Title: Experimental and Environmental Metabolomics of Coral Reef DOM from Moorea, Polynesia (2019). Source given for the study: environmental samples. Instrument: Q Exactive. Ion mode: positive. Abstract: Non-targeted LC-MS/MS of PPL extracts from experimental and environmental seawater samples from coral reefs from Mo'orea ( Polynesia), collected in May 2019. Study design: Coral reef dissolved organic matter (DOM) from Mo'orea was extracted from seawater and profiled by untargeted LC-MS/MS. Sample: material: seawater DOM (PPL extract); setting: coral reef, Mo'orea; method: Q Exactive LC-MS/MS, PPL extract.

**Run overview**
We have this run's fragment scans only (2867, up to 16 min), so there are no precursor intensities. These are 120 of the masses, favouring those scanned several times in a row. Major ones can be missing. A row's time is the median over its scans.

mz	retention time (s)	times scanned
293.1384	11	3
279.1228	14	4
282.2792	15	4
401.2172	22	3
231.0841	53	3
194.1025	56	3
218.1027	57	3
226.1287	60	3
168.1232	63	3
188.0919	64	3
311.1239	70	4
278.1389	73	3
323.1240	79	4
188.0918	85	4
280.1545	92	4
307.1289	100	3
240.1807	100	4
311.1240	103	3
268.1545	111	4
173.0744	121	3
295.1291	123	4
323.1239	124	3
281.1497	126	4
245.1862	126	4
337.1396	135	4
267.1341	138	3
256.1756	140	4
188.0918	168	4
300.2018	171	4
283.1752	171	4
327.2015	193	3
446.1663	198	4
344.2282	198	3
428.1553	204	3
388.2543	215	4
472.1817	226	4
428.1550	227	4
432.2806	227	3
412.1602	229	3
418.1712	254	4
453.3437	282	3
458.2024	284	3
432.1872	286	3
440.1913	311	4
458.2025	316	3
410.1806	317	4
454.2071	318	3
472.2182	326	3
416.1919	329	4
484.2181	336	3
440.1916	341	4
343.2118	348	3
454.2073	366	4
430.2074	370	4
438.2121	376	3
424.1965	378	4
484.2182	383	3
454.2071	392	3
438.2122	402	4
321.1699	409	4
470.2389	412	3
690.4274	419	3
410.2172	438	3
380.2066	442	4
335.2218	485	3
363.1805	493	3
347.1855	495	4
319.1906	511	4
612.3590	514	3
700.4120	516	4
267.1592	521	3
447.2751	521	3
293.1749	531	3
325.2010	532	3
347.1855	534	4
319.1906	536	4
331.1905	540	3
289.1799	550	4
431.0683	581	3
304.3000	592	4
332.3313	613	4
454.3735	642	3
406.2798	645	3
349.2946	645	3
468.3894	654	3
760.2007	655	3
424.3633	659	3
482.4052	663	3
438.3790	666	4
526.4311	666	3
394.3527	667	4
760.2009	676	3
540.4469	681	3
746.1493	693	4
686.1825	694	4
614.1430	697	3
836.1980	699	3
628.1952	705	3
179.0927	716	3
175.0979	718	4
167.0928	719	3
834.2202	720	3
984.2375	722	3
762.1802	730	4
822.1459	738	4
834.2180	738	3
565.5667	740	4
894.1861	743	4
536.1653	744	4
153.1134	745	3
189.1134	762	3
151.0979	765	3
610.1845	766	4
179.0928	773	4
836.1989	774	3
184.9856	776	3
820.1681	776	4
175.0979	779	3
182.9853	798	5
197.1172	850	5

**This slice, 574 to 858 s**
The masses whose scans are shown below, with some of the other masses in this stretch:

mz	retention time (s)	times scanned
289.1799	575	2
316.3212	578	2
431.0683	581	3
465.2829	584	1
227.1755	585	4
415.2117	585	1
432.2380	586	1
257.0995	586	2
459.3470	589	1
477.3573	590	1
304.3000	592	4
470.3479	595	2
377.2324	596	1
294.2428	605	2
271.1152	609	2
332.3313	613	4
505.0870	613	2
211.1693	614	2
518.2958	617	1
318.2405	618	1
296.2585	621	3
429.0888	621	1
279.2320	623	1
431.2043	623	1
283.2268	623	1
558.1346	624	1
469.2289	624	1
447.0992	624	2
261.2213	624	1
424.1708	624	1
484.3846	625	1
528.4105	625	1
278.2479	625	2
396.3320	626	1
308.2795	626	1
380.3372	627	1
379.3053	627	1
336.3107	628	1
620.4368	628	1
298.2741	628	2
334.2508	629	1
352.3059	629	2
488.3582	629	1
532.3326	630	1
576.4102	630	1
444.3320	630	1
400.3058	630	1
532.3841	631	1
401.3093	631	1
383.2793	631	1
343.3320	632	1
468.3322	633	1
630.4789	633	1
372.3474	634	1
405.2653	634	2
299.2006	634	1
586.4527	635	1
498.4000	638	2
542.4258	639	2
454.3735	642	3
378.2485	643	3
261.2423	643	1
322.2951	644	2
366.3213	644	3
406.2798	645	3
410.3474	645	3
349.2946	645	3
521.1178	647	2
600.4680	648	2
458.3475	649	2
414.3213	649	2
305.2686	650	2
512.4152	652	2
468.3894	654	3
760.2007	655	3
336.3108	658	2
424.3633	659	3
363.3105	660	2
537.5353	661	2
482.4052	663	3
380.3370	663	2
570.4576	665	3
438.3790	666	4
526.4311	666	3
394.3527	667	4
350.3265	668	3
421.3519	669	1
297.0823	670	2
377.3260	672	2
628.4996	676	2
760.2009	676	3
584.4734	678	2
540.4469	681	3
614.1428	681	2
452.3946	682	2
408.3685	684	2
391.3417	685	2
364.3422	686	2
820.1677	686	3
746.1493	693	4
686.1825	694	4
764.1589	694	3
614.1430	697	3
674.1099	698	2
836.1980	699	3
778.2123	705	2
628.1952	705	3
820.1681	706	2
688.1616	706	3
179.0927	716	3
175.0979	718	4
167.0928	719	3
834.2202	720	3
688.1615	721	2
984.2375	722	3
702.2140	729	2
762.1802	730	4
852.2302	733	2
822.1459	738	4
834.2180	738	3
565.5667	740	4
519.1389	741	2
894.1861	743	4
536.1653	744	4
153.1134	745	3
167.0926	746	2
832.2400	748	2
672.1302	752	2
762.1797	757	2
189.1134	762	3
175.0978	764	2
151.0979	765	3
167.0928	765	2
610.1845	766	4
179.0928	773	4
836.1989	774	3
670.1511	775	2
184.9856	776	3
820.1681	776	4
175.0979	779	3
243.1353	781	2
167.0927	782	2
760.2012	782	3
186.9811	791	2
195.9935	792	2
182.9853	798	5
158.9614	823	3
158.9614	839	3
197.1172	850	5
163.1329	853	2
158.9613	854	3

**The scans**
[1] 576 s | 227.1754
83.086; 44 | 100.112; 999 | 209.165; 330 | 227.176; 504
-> Composition C12H23N2O2+; not identified further.

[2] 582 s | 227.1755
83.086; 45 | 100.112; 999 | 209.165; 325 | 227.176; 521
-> Composition C12H23N2O2+; not identified further.

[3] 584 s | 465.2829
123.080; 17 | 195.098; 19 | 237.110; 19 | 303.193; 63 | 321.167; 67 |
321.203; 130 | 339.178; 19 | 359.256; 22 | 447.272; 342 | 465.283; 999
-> C24H42NaO7+; most likely C24H42O7 as [M+Na]+. No structure assigned.

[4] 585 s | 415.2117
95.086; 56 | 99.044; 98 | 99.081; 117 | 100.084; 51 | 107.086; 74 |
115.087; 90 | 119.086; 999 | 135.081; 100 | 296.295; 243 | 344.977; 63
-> Composition C24H31O6+; not identified further.

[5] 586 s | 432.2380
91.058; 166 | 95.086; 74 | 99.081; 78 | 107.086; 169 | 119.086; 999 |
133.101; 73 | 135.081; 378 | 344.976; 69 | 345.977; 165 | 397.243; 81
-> [M+NH4]+ of C24H30O6, probably Eplerenone, COC(=O)C1C=C2CC(=O)CCC2(C)C23OC2CC2(C)C(CCC24CCC(=O)O4)C13.
Chance of each structure for C24H30O6 [M+NH4]+: Eplerenone, COC(=O)C1C=C2CC(=O)CCC2(C)C23OC2CC2(C)C(CCC24CCC(=O)O4)C13 75%; something else 25%

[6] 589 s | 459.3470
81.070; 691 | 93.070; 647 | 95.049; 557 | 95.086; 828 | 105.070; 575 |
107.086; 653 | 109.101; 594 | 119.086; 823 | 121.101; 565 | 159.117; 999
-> Composition C29H47O4+; not identified further.

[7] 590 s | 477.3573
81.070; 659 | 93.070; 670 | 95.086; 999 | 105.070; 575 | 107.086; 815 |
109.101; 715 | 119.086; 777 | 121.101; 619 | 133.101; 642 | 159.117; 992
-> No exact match. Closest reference: Methyl Deoxycholate, COC(=O)CCC(C)C1CCC2C3CCC4CC(O)CCC4(C)C3CC(O)C12C ([M+H]+ 407.3156), shifted by +70.0419 (+C4H6O). Formula C29H48O5, [M+H]+. The scaffold is a hypothesis.

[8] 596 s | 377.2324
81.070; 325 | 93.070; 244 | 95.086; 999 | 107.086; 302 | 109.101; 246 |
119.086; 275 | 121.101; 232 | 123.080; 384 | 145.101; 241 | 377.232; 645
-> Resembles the [M+H]+ spectrum of 5-[5-(acetyloxymethyl)-1,2,4a-trimethyl-7-oxo-3,4,8,8a-tetrahydro-2H-naphthalen-1-yl]-3-methylpentanoic acid (CC(=O)OCC1=CC(=O)CC2C1(C)CCC(C)C2(C)CCC(C)CC(=O)O, m/z 379.2479); the precursor differs by -H2. Likely C22H32O5, observed as [M+H]+. The scaffold is a hypothesis.

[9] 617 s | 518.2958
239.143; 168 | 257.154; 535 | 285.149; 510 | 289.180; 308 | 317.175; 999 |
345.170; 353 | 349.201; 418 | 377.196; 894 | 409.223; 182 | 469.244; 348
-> Composition C25H44NO10+; not identified further. A better scan would help confirm this. Much of the strong signal is not assigned to this ion.

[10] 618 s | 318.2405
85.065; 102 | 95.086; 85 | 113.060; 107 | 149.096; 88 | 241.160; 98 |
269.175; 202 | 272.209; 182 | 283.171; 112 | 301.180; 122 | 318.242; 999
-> Composition C18H33NNaO2+; not identified further. This ion alone may not settle the call.

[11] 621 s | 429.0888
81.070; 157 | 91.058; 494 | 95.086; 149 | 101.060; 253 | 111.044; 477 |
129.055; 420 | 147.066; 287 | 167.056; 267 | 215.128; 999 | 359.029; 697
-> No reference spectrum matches. No confident formula. By mass alone: 147.066 C6H11O4+, 129.055 C6H9O3+, 111.044 C6H7O2+, 101.060 C5H9O2+, 81.070 C6H9+.

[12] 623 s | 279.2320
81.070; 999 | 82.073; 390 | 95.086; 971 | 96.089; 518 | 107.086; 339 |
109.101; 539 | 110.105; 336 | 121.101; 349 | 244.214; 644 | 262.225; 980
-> Composition C18H31O2+; not identified further. Much of the strong signal is not assigned to this ion.

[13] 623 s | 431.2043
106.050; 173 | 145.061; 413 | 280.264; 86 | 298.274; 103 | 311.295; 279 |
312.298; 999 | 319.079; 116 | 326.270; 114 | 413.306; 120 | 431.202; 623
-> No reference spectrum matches. No confident formula. By mass alone: 145.061 C5H9N2O3+, 106.050 C3H8NO3+.

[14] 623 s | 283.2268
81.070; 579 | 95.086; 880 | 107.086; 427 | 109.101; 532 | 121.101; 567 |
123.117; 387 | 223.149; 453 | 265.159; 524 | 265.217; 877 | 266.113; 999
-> Composition C17H31O3+; not identified further.

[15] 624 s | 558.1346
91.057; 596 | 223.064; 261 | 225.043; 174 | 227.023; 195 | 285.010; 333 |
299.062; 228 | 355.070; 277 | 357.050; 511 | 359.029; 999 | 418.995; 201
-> Likely siloxane background ion.

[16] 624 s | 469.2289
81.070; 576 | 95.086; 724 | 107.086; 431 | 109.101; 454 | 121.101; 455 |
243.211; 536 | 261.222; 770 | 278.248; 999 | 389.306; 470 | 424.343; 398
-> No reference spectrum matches. No confident formula. By mass alone: 121.101 C9H13+, 109.101 C8H13+, 107.086 C8H11+, 95.086 C7H11+, 81.070 C6H9+.

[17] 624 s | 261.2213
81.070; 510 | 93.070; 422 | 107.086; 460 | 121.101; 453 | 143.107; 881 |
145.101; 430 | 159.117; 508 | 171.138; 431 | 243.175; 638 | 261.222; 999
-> Composition C18H29O+; not identified further.

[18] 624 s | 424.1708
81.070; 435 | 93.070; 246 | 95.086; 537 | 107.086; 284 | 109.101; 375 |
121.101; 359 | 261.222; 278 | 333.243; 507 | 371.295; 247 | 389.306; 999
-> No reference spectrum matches. No confident formula. By mass alone: 121.101 C9H13+, 109.101 C8H13+, 107.086 C8H11+, 95.086 C7H11+, 81.070 C6H9+.

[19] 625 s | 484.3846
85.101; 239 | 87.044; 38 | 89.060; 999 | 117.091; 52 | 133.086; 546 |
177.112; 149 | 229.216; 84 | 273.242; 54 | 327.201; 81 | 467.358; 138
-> [M+NH4]+ of C24H50O8; a weak lead is CCCCCCCCCCOCCOCCOCCOCCOCCOCCOCCO or something close to it.

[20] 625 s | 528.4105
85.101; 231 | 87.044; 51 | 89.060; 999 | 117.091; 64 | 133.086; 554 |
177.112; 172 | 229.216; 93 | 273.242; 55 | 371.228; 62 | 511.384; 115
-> [M+NH4]+ of C26H54O9; a weak lead is CCCCCCCCCCOCCOCCOCCOCCOCCOCCOCCOCCO or something close to it.

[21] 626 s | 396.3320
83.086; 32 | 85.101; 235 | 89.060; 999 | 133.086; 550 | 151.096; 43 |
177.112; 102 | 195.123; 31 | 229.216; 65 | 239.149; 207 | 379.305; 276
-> [M+NH4]+ of C20H42O6; a weak lead is 2-[2-[2-[2-(2-decoxyethoxy)ethoxy]ethoxy]ethoxy]ethanol, CCCCCCCCCCOCCOCCOCCOCCOCCO or something close to it. Class: Organooxygen compounds.

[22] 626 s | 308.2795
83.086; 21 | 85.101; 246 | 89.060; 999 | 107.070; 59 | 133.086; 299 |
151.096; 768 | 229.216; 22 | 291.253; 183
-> [M+NH4]+ of C16H34O4; a weak lead is 2-[2-(2-decoxyethoxy)ethoxy]ethanol, CCCCCCCCCCOCCOCCOCCO or something close to it.

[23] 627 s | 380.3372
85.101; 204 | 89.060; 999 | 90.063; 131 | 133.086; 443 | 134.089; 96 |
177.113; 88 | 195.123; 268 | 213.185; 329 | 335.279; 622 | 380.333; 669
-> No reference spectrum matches. No confident formula. Mass differences fit C2H7N to 335.279. By mass alone: 133.086 C6H13O3+, 89.060 C4H9O2+, 85.101 C6H13+. Possible markers: 133.086 (polyethylene glycol unit), 89.060 (polyethylene glycol unit).

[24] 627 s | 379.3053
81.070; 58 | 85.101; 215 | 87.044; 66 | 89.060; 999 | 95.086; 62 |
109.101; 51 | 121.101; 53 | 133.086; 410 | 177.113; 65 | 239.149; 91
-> Appears at about the same time as scan 21, and the two masses fit one molecule, C20H42O6, as [M+NH4]+ there and [M+H]+ here. [M+H]+ of C20H42O6; a weak lead is 2-[2-[2-[2-(2-decoxyethoxy)ethoxy]ethoxy]ethoxy]ethanol, CCCCCCCCCCOCCOCCOCCOCCOCCO or something close to it. Class: Organooxygen compounds.

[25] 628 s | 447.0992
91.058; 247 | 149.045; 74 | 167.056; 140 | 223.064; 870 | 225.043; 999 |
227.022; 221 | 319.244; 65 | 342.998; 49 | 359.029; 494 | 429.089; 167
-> Likely siloxane background ion.

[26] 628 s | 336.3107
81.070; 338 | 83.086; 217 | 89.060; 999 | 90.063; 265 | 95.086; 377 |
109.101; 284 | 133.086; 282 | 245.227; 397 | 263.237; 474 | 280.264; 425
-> C18H42NO4+; most likely C18H38O4 as [M+NH4]+. No structure assigned.

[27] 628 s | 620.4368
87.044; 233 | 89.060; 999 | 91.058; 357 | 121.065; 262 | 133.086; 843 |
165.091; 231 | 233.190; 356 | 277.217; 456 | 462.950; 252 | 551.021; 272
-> [M+NH4]+ of C32H58O10; a weak lead is CCCCCCCCc1ccc(OCCOCCOCCOCCOCCOCCOCCOCCOCCO)cc1 or something close to it.
Chance of each structure for C32H58O10 [M+NH4]+: CCCCCCCCc1ccc(OCCOCCOCCOCCOCCOCCOCCOCCOCCO)cc1 27%; Igepal CA, CC(C)(C)CC(C)(C)c1ccc(OCCOCCOCCOCCOCCOCCOCCOCCOCCO)cc1 25%; CCCCCCCCc1ccccc1OCCOCCOCCOCCOCCOCCOCCOCCOCCO 5%; something else 43%

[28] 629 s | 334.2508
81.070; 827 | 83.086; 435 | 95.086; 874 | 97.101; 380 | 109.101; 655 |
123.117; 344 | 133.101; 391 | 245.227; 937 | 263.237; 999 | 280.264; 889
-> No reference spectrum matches. No confident formula. By mass alone: 133.101 C10H13+, 109.101 C8H13+, 95.086 C7H11+, 83.086 C6H11+, 81.070 C6H9+.

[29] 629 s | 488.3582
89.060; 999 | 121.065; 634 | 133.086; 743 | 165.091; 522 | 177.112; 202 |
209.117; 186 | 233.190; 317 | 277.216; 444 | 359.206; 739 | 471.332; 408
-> [M+NH4]+ of C26H46O7, probably CC(C)(C)CC(C)(C)c1ccc(OCCOCCOCCOCCOCCOCCO)cc1. Class: Benzene and substituted derivatives.
Chance of each structure for C26H46O7 [M+NH4]+: CC(C)(C)CC(C)(C)c1ccc(OCCOCCOCCOCCOCCOCCO)cc1 78%; something else 22%

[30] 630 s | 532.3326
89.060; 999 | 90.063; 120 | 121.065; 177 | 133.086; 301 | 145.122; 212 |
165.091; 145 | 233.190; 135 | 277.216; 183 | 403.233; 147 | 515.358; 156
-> Best ion formula, uncertain: C23H50NO12+.

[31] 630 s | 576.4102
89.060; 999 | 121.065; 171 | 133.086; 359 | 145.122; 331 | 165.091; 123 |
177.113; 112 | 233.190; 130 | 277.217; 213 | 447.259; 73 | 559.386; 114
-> [M+NH4]+ of C30H54O9; a weak lead is CCCCCCCCc1ccc(OCCOCCOCCOCCOCCOCCOCCOCCO)cc1 or something close to it.
Chance of each structure for C30H54O9 [M+NH4]+: CCCCCCCCc1ccc(OCCOCCOCCOCCOCCOCCOCCOCCO)cc1 10%; Anapoe-X-114, CC(C)(C)CC(C)(C)c1ccc(OCCOCCOCCOCCOCCOCCOCCOCCO)cc1 9%; something else 81%

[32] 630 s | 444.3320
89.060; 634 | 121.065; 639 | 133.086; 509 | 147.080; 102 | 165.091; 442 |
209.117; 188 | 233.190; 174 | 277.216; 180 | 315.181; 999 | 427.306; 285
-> [M+NH4]+ of C24H42O6, probably CC(C)(C)CC(C)(C)c1ccc(OCCOCCOCCOCCOCCO)cc1. Class: Benzene and substituted derivatives.
Chance of each structure for C24H42O6 [M+NH4]+: CC(C)(C)CC(C)(C)c1ccc(OCCOCCOCCOCCOCCO)cc1 76%; something else 24%

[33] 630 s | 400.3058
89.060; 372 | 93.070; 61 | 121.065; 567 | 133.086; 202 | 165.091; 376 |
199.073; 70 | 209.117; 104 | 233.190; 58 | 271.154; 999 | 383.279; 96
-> [M+NH4]+ of C22H38O5, probably Triton X-45(n=4), CC(C)(C)CC(C)(C)c1ccc(OCCOCCOCCOCCO)cc1. Class: Benzene and substituted derivatives.
Chance of each structure for C22H38O5 [M+NH4]+: Triton X-45(n=4), CC(C)(C)CC(C)(C)c1ccc(OCCOCCOCCOCCO)cc1 79%; something else 21%

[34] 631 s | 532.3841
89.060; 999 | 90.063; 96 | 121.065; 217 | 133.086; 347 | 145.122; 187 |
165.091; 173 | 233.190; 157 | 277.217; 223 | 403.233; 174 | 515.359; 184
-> [M+NH4]+ of C28H50O8, probably CC(C)(C)CC(C)(C)c1ccc(OCCOCCOCCOCCOCCOCCOCCO)cc1. Class: Benzene and substituted derivatives.
Chance of each structure for C28H50O8 [M+NH4]+: CC(C)(C)CC(C)(C)c1ccc(OCCOCCOCCOCCOCCOCCOCCO)cc1 72%; something else 28%

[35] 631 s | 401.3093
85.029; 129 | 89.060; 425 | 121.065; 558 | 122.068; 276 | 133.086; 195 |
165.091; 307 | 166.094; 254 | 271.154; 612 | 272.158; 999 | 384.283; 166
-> C22H42NO5+; most likely C22H38O5 as [M+NH4]+. No structure assigned. What was isolated is the M+1 isotope of that ion.

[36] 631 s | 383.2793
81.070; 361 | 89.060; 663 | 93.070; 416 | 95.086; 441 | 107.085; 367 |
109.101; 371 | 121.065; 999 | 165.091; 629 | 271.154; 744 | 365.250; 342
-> Elutes with scan 33, and the two masses fit one molecule, C22H38O5, as [M+NH4]+ there and [M+H]+ here. [M+H]+ of C22H38O5; a weak lead is Triton X-45(n=4), CC(C)(C)CC(C)(C)c1ccc(OCCOCCOCCOCCO)cc1 or something close to it.
Chance of each structure for C22H38O5 [M+H]+: Triton X-45(n=4), CC(C)(C)CC(C)(C)c1ccc(OCCOCCOCCOCCO)cc1 29%; something else 71%

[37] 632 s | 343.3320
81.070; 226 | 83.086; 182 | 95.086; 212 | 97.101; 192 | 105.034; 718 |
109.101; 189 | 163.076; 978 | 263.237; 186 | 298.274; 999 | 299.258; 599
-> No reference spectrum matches. Formula candidates: C20H43N2O2+ 0.35. Mass differences fit C2H7N to 298.274. By mass alone: 109.101 C8H13+, 97.101 C7H13+, 95.086 C7H11+, 83.086 C6H11+, 81.070 C6H9+.

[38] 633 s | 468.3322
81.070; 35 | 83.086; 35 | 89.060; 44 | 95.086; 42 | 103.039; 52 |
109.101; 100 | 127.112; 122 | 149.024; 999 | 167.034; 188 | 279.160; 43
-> Best ion formula, uncertain: C26H46NO6+.

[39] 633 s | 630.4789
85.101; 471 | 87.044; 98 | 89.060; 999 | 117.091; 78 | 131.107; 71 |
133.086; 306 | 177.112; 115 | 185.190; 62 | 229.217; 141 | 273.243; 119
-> [M+NH4]+ of C31H64O11; a weak lead is CCCCCCCCCCCOCCOCCOCCOCCOCCOCCOCCOCCOCCOCCO or something close to it. Class: Organooxygen compounds.

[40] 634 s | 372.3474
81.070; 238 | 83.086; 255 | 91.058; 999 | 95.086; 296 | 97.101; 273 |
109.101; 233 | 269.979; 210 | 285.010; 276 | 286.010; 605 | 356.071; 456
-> C22H46NO3+; most likely C22H42O3 as [M+NH4]+. No structure assigned.

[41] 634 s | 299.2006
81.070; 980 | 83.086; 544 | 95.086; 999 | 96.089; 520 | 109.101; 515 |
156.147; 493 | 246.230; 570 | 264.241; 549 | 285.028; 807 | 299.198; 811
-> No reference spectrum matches. No confident formula. By mass alone: 109.101 C8H13+, 95.086 C7H11+, 83.086 C6H11+, 81.070 C6H9+.

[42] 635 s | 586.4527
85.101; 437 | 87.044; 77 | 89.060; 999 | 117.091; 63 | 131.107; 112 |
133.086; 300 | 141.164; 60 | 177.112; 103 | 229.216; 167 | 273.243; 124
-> [M+NH4]+ of C29H60O10; a weak lead is CCCCCCCCCCCOCCOCCOCCOCCOCCOCCOCCOCCOCCO or something close to it. Class: Organooxygen compounds.

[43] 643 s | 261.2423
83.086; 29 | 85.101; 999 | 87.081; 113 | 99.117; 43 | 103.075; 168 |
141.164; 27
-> Composition C15H33O3+; not identified further.

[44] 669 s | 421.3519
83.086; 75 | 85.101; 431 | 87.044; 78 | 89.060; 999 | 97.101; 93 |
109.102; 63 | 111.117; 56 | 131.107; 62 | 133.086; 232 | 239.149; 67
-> C23H49O6+; most likely C23H48O6 as [M+H]+. No structure assigned.

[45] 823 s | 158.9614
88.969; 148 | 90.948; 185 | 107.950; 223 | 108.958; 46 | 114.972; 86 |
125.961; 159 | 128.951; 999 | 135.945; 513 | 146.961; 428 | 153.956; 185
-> Likely salt cluster ion.

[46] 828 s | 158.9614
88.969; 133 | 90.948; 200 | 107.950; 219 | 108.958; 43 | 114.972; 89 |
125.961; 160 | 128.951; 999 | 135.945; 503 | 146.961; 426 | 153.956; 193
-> Likely salt cluster ion.

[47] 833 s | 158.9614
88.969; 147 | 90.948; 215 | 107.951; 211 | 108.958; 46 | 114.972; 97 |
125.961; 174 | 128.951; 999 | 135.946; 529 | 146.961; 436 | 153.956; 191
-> Likely salt cluster ion.

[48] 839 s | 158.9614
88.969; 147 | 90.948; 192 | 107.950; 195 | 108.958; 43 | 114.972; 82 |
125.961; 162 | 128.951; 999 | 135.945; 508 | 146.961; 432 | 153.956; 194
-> Likely salt cluster ion.

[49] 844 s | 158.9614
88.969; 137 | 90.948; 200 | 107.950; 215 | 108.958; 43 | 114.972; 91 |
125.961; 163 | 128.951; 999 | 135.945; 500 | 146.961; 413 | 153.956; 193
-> Likely salt cluster ion.

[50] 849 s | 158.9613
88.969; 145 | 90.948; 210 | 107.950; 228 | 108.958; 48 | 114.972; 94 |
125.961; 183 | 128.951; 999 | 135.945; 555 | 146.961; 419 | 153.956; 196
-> Likely salt cluster ion.

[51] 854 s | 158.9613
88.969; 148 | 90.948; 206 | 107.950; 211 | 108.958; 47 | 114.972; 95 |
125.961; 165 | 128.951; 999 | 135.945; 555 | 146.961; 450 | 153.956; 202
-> Likely salt cluster ion.

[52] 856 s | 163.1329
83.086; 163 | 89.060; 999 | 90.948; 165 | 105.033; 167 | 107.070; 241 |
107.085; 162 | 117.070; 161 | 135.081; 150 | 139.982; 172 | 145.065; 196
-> C8H19O3+; most likely C8H18O3 as [M+H]+. No structure assigned.

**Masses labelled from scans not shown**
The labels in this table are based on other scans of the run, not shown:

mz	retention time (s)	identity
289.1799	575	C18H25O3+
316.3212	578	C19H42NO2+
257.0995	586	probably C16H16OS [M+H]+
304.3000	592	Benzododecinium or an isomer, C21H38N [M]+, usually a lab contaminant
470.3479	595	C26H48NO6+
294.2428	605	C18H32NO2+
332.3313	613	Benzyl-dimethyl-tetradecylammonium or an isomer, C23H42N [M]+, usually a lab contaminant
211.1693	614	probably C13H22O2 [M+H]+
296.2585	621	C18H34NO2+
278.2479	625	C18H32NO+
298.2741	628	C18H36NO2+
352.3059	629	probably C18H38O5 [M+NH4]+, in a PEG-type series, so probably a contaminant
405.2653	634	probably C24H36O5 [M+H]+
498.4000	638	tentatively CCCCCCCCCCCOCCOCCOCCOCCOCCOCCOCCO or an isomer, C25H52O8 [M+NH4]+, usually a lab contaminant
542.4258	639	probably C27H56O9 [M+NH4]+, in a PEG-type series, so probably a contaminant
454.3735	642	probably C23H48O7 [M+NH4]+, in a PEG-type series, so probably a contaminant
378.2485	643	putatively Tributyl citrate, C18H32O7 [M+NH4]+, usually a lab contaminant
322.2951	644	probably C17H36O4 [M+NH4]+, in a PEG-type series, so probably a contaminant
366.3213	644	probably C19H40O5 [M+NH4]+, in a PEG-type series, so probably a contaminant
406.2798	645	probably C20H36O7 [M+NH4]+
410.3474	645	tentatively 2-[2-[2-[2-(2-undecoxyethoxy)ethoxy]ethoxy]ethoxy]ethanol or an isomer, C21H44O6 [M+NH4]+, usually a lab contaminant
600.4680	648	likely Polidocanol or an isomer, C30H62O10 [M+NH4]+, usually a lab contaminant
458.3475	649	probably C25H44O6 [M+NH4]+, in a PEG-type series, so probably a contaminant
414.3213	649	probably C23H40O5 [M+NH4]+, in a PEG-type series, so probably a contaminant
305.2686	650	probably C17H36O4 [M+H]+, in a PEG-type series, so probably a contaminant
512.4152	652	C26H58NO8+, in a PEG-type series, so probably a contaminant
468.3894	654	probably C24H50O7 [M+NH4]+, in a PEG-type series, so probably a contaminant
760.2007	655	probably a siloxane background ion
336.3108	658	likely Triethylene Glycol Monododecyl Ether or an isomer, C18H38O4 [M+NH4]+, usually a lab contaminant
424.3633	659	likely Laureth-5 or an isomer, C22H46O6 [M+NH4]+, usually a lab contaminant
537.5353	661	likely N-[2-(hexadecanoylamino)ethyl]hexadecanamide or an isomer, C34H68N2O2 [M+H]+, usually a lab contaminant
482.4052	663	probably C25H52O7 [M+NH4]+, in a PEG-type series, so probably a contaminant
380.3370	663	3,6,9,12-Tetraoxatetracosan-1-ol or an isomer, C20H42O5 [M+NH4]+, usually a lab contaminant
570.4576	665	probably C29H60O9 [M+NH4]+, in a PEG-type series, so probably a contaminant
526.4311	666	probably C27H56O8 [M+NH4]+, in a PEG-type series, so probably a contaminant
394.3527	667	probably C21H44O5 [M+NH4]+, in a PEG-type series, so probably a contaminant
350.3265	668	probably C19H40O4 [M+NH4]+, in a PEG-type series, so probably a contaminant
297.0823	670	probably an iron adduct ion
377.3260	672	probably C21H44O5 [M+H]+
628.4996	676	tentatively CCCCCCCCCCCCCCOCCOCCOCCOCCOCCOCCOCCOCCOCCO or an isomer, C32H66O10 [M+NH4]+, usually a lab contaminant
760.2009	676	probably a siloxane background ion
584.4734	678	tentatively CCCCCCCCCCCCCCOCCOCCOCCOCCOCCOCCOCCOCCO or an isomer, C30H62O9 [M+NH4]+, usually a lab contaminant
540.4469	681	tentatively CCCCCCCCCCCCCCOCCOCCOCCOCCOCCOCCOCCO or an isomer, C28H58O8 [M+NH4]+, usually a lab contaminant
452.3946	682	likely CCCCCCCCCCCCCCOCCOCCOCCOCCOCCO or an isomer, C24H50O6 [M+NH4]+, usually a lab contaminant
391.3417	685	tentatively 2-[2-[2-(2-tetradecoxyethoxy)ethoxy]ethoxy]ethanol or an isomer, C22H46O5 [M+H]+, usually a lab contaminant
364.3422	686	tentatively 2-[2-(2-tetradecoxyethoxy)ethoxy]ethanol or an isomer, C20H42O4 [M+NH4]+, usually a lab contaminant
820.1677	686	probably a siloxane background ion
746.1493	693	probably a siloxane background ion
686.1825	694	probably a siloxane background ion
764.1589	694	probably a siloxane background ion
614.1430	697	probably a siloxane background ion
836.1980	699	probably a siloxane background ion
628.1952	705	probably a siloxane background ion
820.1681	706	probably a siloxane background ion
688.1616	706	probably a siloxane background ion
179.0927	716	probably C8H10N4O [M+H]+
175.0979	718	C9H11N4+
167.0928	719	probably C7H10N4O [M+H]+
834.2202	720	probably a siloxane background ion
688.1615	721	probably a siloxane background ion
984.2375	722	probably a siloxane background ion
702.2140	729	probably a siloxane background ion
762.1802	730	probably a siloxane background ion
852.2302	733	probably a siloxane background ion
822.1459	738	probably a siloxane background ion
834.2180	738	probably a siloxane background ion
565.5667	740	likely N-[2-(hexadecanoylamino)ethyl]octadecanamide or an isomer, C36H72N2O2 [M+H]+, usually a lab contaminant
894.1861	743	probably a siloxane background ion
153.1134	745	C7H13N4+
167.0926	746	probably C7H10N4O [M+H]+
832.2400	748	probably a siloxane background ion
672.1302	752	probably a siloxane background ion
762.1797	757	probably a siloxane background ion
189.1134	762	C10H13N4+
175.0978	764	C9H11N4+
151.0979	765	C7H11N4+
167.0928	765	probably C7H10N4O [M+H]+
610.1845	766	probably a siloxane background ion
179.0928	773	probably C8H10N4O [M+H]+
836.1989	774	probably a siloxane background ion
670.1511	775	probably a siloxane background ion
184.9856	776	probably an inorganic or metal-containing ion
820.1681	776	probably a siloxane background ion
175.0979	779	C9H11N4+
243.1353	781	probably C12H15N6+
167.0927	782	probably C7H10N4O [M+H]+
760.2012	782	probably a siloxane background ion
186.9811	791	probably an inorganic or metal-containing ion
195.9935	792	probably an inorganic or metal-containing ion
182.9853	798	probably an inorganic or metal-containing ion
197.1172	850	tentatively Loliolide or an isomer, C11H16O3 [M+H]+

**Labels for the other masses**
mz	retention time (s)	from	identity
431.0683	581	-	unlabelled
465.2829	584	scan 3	probably C24H42O7 [M+Na]+
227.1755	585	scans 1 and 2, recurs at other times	C12H23N2O2+ (perhaps background, or a peak's tail)
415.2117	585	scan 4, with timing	probably [M+H]+ of the molecule that gives 432.2380 (likely Eplerenone)
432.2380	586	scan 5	likely Eplerenone, C24H30O6 [M+NH4]+
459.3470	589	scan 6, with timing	probably [M+H-H2O]+ of the molecule that gives 477.3573 (C29H48O5)
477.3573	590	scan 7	probably C29H48O5 [M+H]+
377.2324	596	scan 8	probably C22H32O5 [M+H]+
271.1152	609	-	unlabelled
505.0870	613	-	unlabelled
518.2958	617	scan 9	probably C25H44NO10+ (the spectrum may be mixed)
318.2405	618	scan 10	probably C18H33NNaO2+
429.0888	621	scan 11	unlabelled
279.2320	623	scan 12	probably C18H31O2+ (the spectrum may be mixed)
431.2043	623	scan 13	unlabelled
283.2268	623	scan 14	C17H31O3+
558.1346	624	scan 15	probably a siloxane background ion
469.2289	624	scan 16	unlabelled
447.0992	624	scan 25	probably a siloxane background ion
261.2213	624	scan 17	C18H29O+
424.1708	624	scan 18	unlabelled
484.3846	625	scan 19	tentatively CCCCCCCCCCOCCOCCOCCOCCOCCOCCOCCO or an isomer, C24H50O8 [M+NH4]+, usually a lab contaminant
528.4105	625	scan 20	tentatively CCCCCCCCCCOCCOCCOCCOCCOCCOCCOCCOCCO or an isomer, C26H54O9 [M+NH4]+, usually a lab contaminant
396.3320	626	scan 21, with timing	probably [M+NH4]+ of the molecule that gives 379.3053 (C20H42O6), usually a lab contaminant
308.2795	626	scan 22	tentatively 2-[2-(2-decoxyethoxy)ethoxy]ethanol or an isomer, C16H34O4 [M+NH4]+, usually a lab contaminant
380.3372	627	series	probably a PEG-type polymer or detergent, one of a series 44.026 Da apart in neutral mass
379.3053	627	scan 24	tentatively 2-[2-[2-[2-(2-decoxyethoxy)ethoxy]ethoxy]ethoxy]ethanol or an isomer, C20H42O6 [M+H]+, usually a lab contaminant
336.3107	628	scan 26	probably C18H38O4 [M+NH4]+, in a PEG-type series, so probably a contaminant
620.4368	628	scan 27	tentatively CCCCCCCCc1ccc(OCCOCCOCCOCCOCCOCCOCCOCCOCCO)cc1 or an isomer, C32H58O10 [M+NH4]+, usually a lab contaminant
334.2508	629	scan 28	unlabelled
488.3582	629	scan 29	likely CC(C)(C)CC(C)(C)c1ccc(OCCOCCOCCOCCOCCOCCO)cc1, C26H46O7 [M+NH4]+, usually a lab contaminant
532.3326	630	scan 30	tentatively C23H50NO12+
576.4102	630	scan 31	tentatively CCCCCCCCc1ccc(OCCOCCOCCOCCOCCOCCOCCOCCO)cc1 or an isomer, C30H54O9 [M+NH4]+, usually a lab contaminant
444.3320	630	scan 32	likely CC(C)(C)CC(C)(C)c1ccc(OCCOCCOCCOCCOCCO)cc1, C24H42O6 [M+NH4]+, usually a lab contaminant
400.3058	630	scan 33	likely Triton X-45(n=4), C22H38O5 [M+NH4]+, usually a lab contaminant
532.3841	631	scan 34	likely CC(C)(C)CC(C)(C)c1ccc(OCCOCCOCCOCCOCCOCCOCCO)cc1, C28H50O8 [M+NH4]+, usually a lab contaminant
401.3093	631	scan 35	perhaps an isotope peak of C22H42NO5+
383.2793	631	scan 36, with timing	probably [M+H]+ of the molecule that gives 400.3058 (likely Triton X-45(n=4)), usually a lab contaminant
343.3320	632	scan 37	unlabelled
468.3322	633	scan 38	tentatively C26H46NO6+
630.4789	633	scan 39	tentatively CCCCCCCCCCCOCCOCCOCCOCCOCCOCCOCCOCCOCCOCCO or an isomer, C31H64O11 [M+NH4]+, usually a lab contaminant
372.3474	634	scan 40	probably C22H42O3 [M+NH4]+
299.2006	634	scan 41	unlabelled
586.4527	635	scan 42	tentatively CCCCCCCCCCCOCCOCCOCCOCCOCCOCCOCCOCCOCCO or an isomer, C29H60O10 [M+NH4]+, usually a lab contaminant
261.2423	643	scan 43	C15H33O3+, in a PEG-type series, so probably a contaminant
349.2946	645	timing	probably [M+H]+ of the molecule that gives 366.3213 (C19H40O5), in a PEG-type series, so probably a contaminant
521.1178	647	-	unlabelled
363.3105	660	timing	probably [M+H]+ of the molecule that gives 380.3370 (3,6,9,12-Tetraoxatetracosan-1-ol or an isomer), usually a lab contaminant
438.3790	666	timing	probably [M+NH4]+ of the molecule that gives 421.3519 (C23H48O6)
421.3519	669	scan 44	probably C23H48O6 [M+H]+
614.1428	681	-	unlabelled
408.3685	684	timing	probably [M+NH4]+ of the molecule that gives 391.3417 (C22H46O5), usually a lab contaminant
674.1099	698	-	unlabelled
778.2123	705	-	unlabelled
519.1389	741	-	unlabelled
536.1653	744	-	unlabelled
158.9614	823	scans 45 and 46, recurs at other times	probably a salt cluster ion (perhaps background, or a peak's tail)
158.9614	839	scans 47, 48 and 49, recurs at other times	probably a salt cluster ion (perhaps background, or a peak's tail)
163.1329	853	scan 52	probably C8H18O3 [M+H]+
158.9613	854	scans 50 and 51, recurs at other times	probably a salt cluster ion (perhaps background, or a peak's tail)

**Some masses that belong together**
- At 586 s, 2 masses probably come from one molecule, likely Eplerenone (C24H30O6): 432.2380 [M+NH4]+ and 415.2117 [M+H]+.
- At 590 s, 2 masses probably come from one molecule, C29H48O5: 477.3573 [M+H]+ and 459.3470 [M+H-H2O]+.
- At 627 s, 2 masses probably come from one molecule, tentatively 2-[2-[2-[2-(2-decoxyethoxy)ethoxy]ethoxy]ethoxy]ethanol or an isomer (C20H42O6), usually a lab contaminant: 379.3053 [M+H]+ and 396.3320 [M+NH4]+.
- At 630 s, 2 masses probably come from one molecule, likely Triton X-45(n=4) (C22H38O5), usually a lab contaminant: 400.3058 [M+NH4]+ and 383.2793 [M+H]+.
- At 644 s, 2 masses probably come from one molecule, C19H40O5, in a PEG-type series, so probably a contaminant: 366.3213 [M+NH4]+ and 349.2946 [M+H]+.
- At 663 s, 2 masses probably come from one molecule, 3,6,9,12-Tetraoxatetracosan-1-ol or an isomer (C20H42O5), usually a lab contaminant: 380.3370 [M+NH4]+ and 363.3105 [M+H]+.
- At 669 s, 2 masses probably come from one molecule, C23H48O6: 421.3519 [M+H]+ and 438.3790 [M+NH4]+.
- At 685 s, 2 masses probably come from one molecule, tentatively 2-[2-[2-(2-tetradecoxyethoxy)ethoxy]ethoxy]ethanol or an isomer (C22H46O5), usually a lab contaminant: 391.3417 [M+H]+ and 408.3685 [M+NH4]+.